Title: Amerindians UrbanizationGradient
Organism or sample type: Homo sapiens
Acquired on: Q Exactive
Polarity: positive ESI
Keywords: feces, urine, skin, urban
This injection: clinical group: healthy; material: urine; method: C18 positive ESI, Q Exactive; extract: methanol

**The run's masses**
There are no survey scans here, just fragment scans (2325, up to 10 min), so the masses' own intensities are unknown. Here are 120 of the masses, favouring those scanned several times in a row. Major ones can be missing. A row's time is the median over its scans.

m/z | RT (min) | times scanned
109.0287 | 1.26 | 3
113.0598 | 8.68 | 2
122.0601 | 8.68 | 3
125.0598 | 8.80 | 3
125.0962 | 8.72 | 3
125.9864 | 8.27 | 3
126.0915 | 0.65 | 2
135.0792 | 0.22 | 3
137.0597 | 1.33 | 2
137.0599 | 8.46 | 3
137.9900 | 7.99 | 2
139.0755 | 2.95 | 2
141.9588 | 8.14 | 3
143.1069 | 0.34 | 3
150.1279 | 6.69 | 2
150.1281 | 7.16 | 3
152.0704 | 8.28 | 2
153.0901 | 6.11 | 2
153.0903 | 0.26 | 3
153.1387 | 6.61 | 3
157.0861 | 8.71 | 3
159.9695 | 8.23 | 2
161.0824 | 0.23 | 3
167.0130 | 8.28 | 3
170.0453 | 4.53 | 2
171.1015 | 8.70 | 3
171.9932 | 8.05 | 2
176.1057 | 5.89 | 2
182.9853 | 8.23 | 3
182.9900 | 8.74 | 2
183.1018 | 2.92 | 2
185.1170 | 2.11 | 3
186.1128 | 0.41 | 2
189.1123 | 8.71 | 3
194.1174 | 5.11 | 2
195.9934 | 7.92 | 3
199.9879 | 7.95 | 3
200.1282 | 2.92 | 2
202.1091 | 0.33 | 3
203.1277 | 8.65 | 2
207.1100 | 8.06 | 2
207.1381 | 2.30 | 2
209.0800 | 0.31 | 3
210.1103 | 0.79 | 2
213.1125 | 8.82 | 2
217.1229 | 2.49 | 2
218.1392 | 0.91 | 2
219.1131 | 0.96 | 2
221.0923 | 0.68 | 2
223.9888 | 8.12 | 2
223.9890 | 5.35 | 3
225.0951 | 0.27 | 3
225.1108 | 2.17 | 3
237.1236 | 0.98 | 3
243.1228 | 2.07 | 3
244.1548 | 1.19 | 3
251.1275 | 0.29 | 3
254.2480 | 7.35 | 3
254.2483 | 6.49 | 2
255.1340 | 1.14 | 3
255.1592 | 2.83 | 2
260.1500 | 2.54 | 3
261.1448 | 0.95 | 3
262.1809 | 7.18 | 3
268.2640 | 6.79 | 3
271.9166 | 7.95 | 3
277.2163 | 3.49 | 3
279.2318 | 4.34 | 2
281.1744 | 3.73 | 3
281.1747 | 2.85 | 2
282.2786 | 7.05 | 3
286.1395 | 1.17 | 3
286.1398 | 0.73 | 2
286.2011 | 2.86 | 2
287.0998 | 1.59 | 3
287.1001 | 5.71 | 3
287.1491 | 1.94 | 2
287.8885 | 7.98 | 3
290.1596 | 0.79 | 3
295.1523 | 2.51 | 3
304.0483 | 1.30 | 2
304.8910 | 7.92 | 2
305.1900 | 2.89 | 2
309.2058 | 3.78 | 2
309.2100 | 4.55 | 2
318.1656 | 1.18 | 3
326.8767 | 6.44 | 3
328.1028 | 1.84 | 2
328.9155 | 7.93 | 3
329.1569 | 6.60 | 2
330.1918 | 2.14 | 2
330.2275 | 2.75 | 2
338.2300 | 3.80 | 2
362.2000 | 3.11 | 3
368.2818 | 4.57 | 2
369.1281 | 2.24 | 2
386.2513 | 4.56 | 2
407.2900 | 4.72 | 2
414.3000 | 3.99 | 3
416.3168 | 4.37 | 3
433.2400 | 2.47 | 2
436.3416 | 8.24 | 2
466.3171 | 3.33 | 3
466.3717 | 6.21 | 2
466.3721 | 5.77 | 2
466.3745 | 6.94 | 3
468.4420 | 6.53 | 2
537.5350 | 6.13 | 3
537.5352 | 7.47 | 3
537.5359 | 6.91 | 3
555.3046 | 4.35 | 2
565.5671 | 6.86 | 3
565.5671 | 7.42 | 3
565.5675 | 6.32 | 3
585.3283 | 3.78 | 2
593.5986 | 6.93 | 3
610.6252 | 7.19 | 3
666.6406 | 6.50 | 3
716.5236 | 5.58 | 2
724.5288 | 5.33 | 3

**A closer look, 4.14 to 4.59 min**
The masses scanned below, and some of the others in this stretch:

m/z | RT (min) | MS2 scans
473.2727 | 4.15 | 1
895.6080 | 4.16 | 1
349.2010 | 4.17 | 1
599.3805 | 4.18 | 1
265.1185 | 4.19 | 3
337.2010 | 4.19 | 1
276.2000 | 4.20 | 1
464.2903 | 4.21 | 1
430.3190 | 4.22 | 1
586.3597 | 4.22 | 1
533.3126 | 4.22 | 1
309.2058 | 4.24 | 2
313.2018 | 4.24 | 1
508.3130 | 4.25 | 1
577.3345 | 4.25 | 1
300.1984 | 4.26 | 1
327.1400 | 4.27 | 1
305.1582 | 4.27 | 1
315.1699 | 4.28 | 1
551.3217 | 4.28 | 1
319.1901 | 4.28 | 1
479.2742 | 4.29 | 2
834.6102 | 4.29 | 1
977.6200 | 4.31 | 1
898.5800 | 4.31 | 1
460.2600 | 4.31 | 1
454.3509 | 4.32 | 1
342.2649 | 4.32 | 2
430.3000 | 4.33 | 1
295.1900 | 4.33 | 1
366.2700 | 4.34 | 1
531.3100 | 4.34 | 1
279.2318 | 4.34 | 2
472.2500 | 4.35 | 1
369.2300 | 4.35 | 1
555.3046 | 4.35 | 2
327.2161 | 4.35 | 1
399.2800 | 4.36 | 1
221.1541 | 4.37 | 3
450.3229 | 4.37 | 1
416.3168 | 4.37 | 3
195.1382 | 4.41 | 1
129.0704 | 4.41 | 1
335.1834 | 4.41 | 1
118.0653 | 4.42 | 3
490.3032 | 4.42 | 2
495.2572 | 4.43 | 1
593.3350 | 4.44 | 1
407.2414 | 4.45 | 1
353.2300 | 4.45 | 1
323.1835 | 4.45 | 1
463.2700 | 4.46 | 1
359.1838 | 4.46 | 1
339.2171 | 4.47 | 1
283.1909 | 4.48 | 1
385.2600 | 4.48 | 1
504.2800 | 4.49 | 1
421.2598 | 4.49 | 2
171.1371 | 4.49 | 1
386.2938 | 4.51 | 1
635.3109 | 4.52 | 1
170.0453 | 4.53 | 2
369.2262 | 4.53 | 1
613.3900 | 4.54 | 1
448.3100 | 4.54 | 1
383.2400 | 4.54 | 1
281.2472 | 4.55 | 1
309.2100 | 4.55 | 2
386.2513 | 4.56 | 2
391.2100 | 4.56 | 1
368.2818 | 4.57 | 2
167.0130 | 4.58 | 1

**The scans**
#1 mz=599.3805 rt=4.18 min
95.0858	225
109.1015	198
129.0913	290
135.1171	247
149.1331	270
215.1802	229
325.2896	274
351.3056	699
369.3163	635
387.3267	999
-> Likely formula C32H54O10 ([M+H]+, ion C32H55O10+).

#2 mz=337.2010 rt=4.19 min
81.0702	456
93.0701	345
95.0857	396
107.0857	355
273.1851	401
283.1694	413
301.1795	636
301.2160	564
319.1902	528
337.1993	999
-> Precursor loses H2O to 319.1902, 2 H2O to 301.1795, 3 H2O to 283.1694, CH2O2 + H2O to 273.1851. Likely formula C19H28O5 ([M+H]+, ion C19H29O5+). A better scan would help confirm this.
Possible structures for C19H28O5 [M+H]+ (probability): 2,3-Seco-5-androstan-17-one-2,3-dicarboxylic acid, CC12CCC3C(CCC(CC(=O)O)C3(C)CC(=O)O)C1CCC2=O (0.16); CC(=O)C(=O)C1(C)CCC2C(C)(C)C(=O)CCC2(C)C1CC(=O)O (0.08); CC1(CCC(=O)O)C(=O)CCC2C1CCC1(C)C(C(=O)O)CCC21 (0.04); other (0.72)

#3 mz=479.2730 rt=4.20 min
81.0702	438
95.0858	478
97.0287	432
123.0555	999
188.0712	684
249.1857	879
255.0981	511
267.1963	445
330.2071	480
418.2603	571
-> Ion formula probably C25H39N2O7+. A better scan would help confirm this.

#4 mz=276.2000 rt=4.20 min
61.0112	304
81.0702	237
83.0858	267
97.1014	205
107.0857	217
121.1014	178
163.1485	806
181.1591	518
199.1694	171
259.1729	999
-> Precursor loses NH3 to 259.1729. Small ions: 97.1014 C7H13+, 83.0858 C6H11+. Candidate ion formulas, none certain: C14H30NO2S+ 0.64. If right, neutral C14H29NO2S, [M+H]+.

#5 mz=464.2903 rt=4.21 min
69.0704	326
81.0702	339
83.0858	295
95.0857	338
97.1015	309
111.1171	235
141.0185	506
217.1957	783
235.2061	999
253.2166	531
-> Small ions: 97.1015 C7H13+, 95.0857 C7H11+, 83.0858 C6H11+, 81.0702 C6H9+, 69.0704 C5H9+. Candidate ion formulas, none certain: C28H38N3O3+ 0.30.

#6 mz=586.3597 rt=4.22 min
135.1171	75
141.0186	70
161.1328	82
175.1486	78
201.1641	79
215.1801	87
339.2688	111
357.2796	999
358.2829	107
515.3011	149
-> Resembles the [M+NH4]+ spectrum of ChenoDeoxyCholic acid (CC(CCC(=O)O)C1CCC2C3C(O)CC4CC(O)CCC4(C)C3CCC12C, m/z 410.3265); the precursor differs by +C6H8O6. So [M+NH4]+ of C30H48O10. Treat the relationship as a lead only.

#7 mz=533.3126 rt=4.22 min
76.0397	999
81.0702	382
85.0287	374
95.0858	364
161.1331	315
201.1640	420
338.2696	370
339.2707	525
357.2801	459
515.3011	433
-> Comes out with scan 6, and the two masses fit one molecule, C30H48O10, as [M+NH4]+ there and [M+H-2H2O]+ here. That would make the ion C30H45O8+.

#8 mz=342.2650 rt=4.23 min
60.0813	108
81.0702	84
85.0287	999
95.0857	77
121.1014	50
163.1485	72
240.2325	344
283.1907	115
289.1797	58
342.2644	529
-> [M+H]+ of CAR 12:1, C19H35NO4 (rule-based lipid annotation).

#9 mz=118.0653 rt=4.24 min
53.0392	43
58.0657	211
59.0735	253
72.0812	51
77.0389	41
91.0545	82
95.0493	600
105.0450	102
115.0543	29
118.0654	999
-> Precursor loses HCN to 91.0545. Composition C8H8N+; not identified further.

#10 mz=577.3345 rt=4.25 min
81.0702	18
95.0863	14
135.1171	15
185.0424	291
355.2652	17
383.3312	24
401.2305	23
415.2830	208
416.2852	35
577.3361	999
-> Precursor loses C6H10O5 to 415.2830. [M+Na]+ of C30H50O9; a weak lead is CC(CCC(=O)OC1OC(CO)C(O)C(O)C1O)C1CCC2C3C(O)CC4CC(O)CCC4(C)C3CCC12C or something close to it.
Possible structures for C30H50O9 [M+Na]+ (probability): CC(CCC(=O)OC1OC(CO)C(O)C(O)C1O)C1CCC2C3C(O)CC4CC(O)CCC4(C)C3CCC12C (0.09); deoxycholayl-24-galactoside, CC(CCC(=O)OC1OC(CO)C(O)C(O)C1O)C1CCC2C3CCC4CC(O)CCC4(C)C3CC(O)C12C (0.05); other (0.86)

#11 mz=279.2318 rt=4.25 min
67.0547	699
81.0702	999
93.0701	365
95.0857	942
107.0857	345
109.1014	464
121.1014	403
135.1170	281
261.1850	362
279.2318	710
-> [M+H]+ of C18H30O2. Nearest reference: FA 18:3; the fit is partial. Double-bond position and branching are not determined.

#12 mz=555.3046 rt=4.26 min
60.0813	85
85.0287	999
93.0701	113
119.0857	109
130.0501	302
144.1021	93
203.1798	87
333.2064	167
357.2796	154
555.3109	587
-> Small ions: 130.0501 C5H8NO3+, 119.0857 C9H11+, 93.0701 C7H9+, 85.0287 C4H5O2+, 60.0813 C3H10N+.

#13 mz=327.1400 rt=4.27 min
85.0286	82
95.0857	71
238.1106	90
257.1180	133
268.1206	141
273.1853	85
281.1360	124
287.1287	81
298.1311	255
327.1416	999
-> Precursor loses CH2O2 to 281.1360. Small ions: 95.0857 C7H11+, 85.0286 C4H5O2+.

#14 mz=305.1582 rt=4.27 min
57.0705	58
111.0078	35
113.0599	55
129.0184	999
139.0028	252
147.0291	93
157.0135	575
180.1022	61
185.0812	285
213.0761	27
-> [M+H]+ of C14H24O7; a weak lead is 5-butoxy-3-butoxycarbonyl-3-hydroxy-5-oxopentanoic acid, CCCCOC(=O)CC(O)(CC(=O)O)C(=O)OCCCC or something close to it. Class: Carboxylic acids and derivatives.
Possible structures for C14H24O7 [M+H]+ (probability): 5-butoxy-3-butoxycarbonyl-3-hydroxy-5-oxopentanoic acid, CCCCOC(=O)CC(O)(CC(=O)O)C(=O)OCCCC (0.36); 1,3-Dibutyl citrate, CCCCOC(=O)CC(O)(CC(=O)OCCCC)C(=O)O (0.22); CCCCOC(=O)CC(O)(CC(=O)OCC)C(=O)OCC (0.03); other (0.39)

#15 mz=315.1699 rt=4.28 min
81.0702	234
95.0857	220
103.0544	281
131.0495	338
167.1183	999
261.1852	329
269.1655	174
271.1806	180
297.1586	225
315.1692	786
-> Precursor loses H2O to 297.1586, CO2 to 271.1806, CH2O2 to 269.1655. Small ions: 103.0544 C8H7+, 95.0857 C7H11+, 81.0702 C6H9+.

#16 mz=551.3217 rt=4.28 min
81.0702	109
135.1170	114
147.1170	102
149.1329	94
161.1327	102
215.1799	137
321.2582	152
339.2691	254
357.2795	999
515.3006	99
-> Appears at about the same time as scan 6, and together they fit one molecule, C30H48O10, as [M+NH4]+ there and [M+H-H2O]+ here. So this ion is probably C30H47O9+.

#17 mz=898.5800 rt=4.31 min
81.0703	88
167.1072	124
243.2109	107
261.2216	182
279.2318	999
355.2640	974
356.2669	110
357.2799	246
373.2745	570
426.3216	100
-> Small ions: 81.0703 C6H9+.

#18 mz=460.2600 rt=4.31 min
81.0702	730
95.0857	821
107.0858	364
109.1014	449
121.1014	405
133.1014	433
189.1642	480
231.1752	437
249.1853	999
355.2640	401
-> Small ions: 133.1014 C10H13+, 121.1014 C9H13+, 109.1014 C8H13+, 95.0857 C7H11+, 81.0702 C6H9+. Candidate ion formulas, none certain: C28H34N3O3+ 0.35; C26H39NO4P+ 0.09.

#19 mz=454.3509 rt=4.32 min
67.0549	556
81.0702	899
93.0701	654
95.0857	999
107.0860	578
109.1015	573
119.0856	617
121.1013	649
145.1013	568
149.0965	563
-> Likely formula C26H44O5 ([M+NH4]+, ion C26H48NO5+).

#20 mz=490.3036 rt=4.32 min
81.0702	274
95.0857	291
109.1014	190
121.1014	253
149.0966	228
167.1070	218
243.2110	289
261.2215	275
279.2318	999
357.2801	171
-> Likely formula C24H40O9 ([M+NH4]+, ion C24H44NO9+).

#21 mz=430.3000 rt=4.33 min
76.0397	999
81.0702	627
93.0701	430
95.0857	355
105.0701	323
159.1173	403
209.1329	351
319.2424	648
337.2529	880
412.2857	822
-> Small ions: 159.1173 C12H15+, 95.0857 C7H11+, 93.0701 C7H9+, 81.0702 C6H9+, 76.0397 C2H6NO2+.

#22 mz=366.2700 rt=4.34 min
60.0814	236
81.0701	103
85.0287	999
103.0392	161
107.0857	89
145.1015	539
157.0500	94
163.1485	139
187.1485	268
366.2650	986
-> Small ions: 163.1485 C12H19+, 145.1015 C11H13+, 103.0392 C4H7O3+, 85.0287 C4H5O2+, 60.0814 C3H10N+.

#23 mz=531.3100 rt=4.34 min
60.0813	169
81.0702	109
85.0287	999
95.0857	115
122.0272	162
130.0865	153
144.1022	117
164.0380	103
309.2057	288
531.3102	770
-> Small ions: 144.1022 C7H14NO2+, 95.0857 C7H11+, 85.0287 C4H5O2+, 81.0702 C6H9+, 60.0813 C3H10N+. Candidate ion formulas, none certain: C26H47N2O7S+ 0.38.

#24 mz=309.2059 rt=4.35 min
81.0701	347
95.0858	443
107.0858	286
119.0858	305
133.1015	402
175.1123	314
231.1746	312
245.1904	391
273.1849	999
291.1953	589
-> Composition C18H29O4+; not identified further.

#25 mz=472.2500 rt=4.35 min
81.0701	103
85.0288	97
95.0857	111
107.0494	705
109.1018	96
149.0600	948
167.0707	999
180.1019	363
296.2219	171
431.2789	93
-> Small ions: 109.1018 C8H13+, 95.0857 C7H11+, 85.0288 C4H5O2+, 81.0701 C6H9+. Candidate ion formulas, none certain: C30H34NO4+ 0.19.

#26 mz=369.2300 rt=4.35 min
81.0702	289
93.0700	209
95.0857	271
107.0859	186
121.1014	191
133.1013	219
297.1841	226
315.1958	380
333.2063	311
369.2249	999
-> Small ions: 133.1013 C10H13+, 121.1014 C9H13+, 95.0857 C7H11+, 93.0700 C7H9+, 81.0702 C6H9+. Candidate ion formulas, none certain: C21H29N4O2+ 0.46.

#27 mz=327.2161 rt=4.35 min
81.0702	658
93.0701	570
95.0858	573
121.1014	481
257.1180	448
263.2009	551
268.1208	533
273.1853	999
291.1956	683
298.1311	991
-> Precursor loses 2 H2O to 291.1956, 3 H2O to 273.1853, CH2O2 + H2O to 263.2009. Likely formula C18H30O5 ([M+H]+, ion C18H31O5+). A better scan would help confirm this.

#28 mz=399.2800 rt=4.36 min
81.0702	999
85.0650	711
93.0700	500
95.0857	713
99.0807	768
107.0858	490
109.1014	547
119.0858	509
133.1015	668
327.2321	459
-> Small ions: 133.1015 C10H13+, 109.1014 C8H13+, 95.0857 C7H11+, 85.0650 C5H9O+, 81.0702 C6H9+.

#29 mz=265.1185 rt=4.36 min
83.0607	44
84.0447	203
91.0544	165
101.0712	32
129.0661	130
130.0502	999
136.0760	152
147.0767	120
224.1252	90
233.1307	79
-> Phenylacetylglutamine, C13H16N2O4, [M+H]+, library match (level 2). SMILES NC(=O)CCC(NC(=O)Cc1ccccc1)C(=O)O No standard was run, so an isomer is possible. Belongs to Organic acids and derivatives > Carboxylic acids and derivatives.

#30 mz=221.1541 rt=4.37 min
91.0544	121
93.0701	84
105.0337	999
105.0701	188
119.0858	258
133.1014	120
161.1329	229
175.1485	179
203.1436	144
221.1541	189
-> Likely formula C14H20O2 ([M+H]+, ion C14H21O2+).

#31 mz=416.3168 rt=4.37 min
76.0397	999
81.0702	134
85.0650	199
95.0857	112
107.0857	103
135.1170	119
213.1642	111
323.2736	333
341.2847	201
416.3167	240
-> [M+H-H2O]+ of Glycolithocholic acid (C26H43NO4); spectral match. C1CC(O)CC2CCC3C(CCC4(C)C(C(C)CCC(=O)NCC(=O)O)CCC34)C12C No standard was run, so an isomer is possible. Compound class: Lipids and lipid-like molecules / Steroids and steroid derivatives.

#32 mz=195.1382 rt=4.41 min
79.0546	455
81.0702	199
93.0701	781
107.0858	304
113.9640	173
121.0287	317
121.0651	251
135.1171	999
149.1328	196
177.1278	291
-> Composition C12H19O2+; not identified further.

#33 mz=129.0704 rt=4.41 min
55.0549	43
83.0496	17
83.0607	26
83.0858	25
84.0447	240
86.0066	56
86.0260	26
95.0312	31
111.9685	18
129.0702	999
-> Ion formula probably C10H9+.

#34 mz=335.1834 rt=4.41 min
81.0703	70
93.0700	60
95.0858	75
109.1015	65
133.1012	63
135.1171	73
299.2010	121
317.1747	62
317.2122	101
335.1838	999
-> Likely formula C17H28O5 ([M+Na]+, ion C17H28NaO5+). A better scan would help confirm this.

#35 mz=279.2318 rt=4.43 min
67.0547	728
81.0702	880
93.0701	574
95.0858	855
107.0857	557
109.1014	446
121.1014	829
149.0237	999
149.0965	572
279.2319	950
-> Composition C18H31O2+; not identified further. Class: Fatty Acyls. Possibly formed in the source.

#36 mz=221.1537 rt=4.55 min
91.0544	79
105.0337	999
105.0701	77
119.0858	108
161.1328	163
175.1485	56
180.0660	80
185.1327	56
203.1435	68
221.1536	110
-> Precursor loses C2H4O2 to 161.1328. Likely formula C14H20O2 ([M+H]+, ion C14H21O2+).

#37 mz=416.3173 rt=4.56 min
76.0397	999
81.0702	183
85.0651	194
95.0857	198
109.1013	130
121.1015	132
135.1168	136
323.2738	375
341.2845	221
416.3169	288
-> Glycolithocholic acid, C26H43NO4, [M+H-H2O]+, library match (level 2). SMILES CC(CCC(=O)NCC(=O)O)C1CCC2C3CCC4CC(O)CCC4(C)C3CCC12C. Compound class: Lipids and lipid-like molecules / Steroids and steroid derivatives.

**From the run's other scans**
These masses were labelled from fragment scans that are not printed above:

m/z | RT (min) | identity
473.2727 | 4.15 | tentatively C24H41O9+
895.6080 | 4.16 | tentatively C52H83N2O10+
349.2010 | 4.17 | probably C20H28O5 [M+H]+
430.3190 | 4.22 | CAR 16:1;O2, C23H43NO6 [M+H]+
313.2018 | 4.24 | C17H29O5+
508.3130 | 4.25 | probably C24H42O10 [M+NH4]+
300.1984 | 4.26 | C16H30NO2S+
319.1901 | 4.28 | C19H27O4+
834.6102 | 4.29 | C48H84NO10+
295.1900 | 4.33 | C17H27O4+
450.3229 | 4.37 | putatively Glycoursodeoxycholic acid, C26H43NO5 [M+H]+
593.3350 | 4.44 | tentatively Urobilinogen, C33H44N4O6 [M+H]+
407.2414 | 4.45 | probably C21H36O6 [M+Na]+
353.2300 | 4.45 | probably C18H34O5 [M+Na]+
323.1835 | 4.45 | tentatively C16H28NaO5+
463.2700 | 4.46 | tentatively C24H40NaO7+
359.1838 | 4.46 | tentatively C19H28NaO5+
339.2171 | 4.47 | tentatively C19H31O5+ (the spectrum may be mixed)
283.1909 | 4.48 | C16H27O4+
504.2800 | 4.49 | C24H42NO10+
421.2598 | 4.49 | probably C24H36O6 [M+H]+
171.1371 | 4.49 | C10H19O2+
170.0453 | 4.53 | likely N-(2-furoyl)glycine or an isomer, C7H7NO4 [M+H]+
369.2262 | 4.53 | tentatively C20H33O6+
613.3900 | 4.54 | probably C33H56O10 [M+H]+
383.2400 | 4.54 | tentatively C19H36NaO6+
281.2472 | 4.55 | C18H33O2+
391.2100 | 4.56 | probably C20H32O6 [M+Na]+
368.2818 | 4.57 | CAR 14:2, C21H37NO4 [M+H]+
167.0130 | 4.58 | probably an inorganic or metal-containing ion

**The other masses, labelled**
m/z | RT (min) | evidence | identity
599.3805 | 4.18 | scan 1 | probably C32H54O10 [M+H]+
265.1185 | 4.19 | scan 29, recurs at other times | putatively Phenylacetylglutamine, C13H16N2O4 [M+H]+ (perhaps background, or a peak's tail)
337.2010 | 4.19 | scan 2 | probably C19H28O5 [M+H]+
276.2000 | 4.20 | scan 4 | unlabelled
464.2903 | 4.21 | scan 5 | unlabelled
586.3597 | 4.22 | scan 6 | probably C30H48O10 [M+NH4]+
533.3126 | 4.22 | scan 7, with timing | probably [M+H-2H2O]+ of the molecule that gives 586.3597 (C30H48O10)
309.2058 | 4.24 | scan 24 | C18H29O4+
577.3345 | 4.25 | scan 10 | tentatively CC(CCC(=O)OC1OC(CO)C(O)C(O)C1O)C1CCC2C3C(O)CC4CC(O)CCC4(C)C3CCC12C or an isomer, C30H50O9 [M+Na]+
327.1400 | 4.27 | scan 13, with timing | probably [M+Na]+ of the molecule that gives 305.1582 (C14H24O7)
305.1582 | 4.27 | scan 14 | tentatively 5-butoxy-3-butoxycarbonyl-3-hydroxy-5-oxopentanoic acid or an isomer, C14H24O7 [M+H]+
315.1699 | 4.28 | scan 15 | unlabelled
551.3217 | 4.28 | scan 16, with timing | probably [M+H-H2O]+ of the molecule that gives 586.3597 (C30H48O10)
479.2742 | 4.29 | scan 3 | tentatively C25H39N2O7+
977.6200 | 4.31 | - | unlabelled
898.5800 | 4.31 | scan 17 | unlabelled
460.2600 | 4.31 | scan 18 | unlabelled
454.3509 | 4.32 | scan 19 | probably C26H44O5 [M+NH4]+
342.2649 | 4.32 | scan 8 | CAR 12:1, C19H35NO4 [M+H]+
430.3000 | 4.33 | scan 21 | unlabelled
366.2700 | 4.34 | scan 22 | unlabelled
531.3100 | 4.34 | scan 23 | unlabelled
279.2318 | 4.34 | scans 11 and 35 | tentatively FA 18:3 or an isomer, C18H30O2 [M+H]+
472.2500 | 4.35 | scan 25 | unlabelled
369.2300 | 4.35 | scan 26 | unlabelled
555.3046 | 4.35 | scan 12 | unlabelled
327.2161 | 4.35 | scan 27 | probably C18H30O5 [M+H]+
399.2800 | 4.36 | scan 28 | unlabelled
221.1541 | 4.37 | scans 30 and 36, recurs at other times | probably C14H20O2 [M+H]+ (perhaps background, or a peak's tail)
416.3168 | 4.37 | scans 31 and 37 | putatively Glycolithocholic acid, C26H43NO4 [M+H-H2O]+
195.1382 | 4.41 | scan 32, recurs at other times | C12H19O2+ (perhaps background, or a peak's tail)
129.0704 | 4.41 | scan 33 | tentatively C10H9+
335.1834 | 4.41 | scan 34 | probably C17H28O5 [M+Na]+
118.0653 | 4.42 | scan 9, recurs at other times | probably C8H8N+ (perhaps background, or a peak's tail)
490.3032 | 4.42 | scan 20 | probably C24H40O9 [M+NH4]+
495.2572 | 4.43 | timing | probably [M+Na]+ of the molecule that gives 490.3032 (C24H40O9)
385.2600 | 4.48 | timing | probably [M+H]+ of the molecule that gives 407.2414 (C21H36O6)
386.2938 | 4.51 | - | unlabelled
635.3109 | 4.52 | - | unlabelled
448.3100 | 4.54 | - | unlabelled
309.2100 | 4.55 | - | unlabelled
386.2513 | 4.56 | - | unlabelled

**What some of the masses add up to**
- At 4.22 min, 3 masses probably come from one molecule, C30H48O10: 586.3597 [M+NH4]+, 551.3217 [M+H-H2O]+ and 533.3126 [M+H-2H2O]+.
- At 4.27 min, 2 masses probably come from one molecule, tentatively 5-butoxy-3-butoxycarbonyl-3-hydroxy-5-oxopentanoic acid or an isomer (C14H24O7): 305.1582 [M+H]+ and 327.1400 [M+Na]+.
- At 4.42 min, 2 masses probably come from one molecule, C24H40O9: 490.3032 [M+NH4]+ and 495.2572 [M+Na]+.
- At 4.45 min, 2 masses probably come from one molecule, C21H36O6: 407.2414 [M+Na]+ and 385.2600 [M+H]+.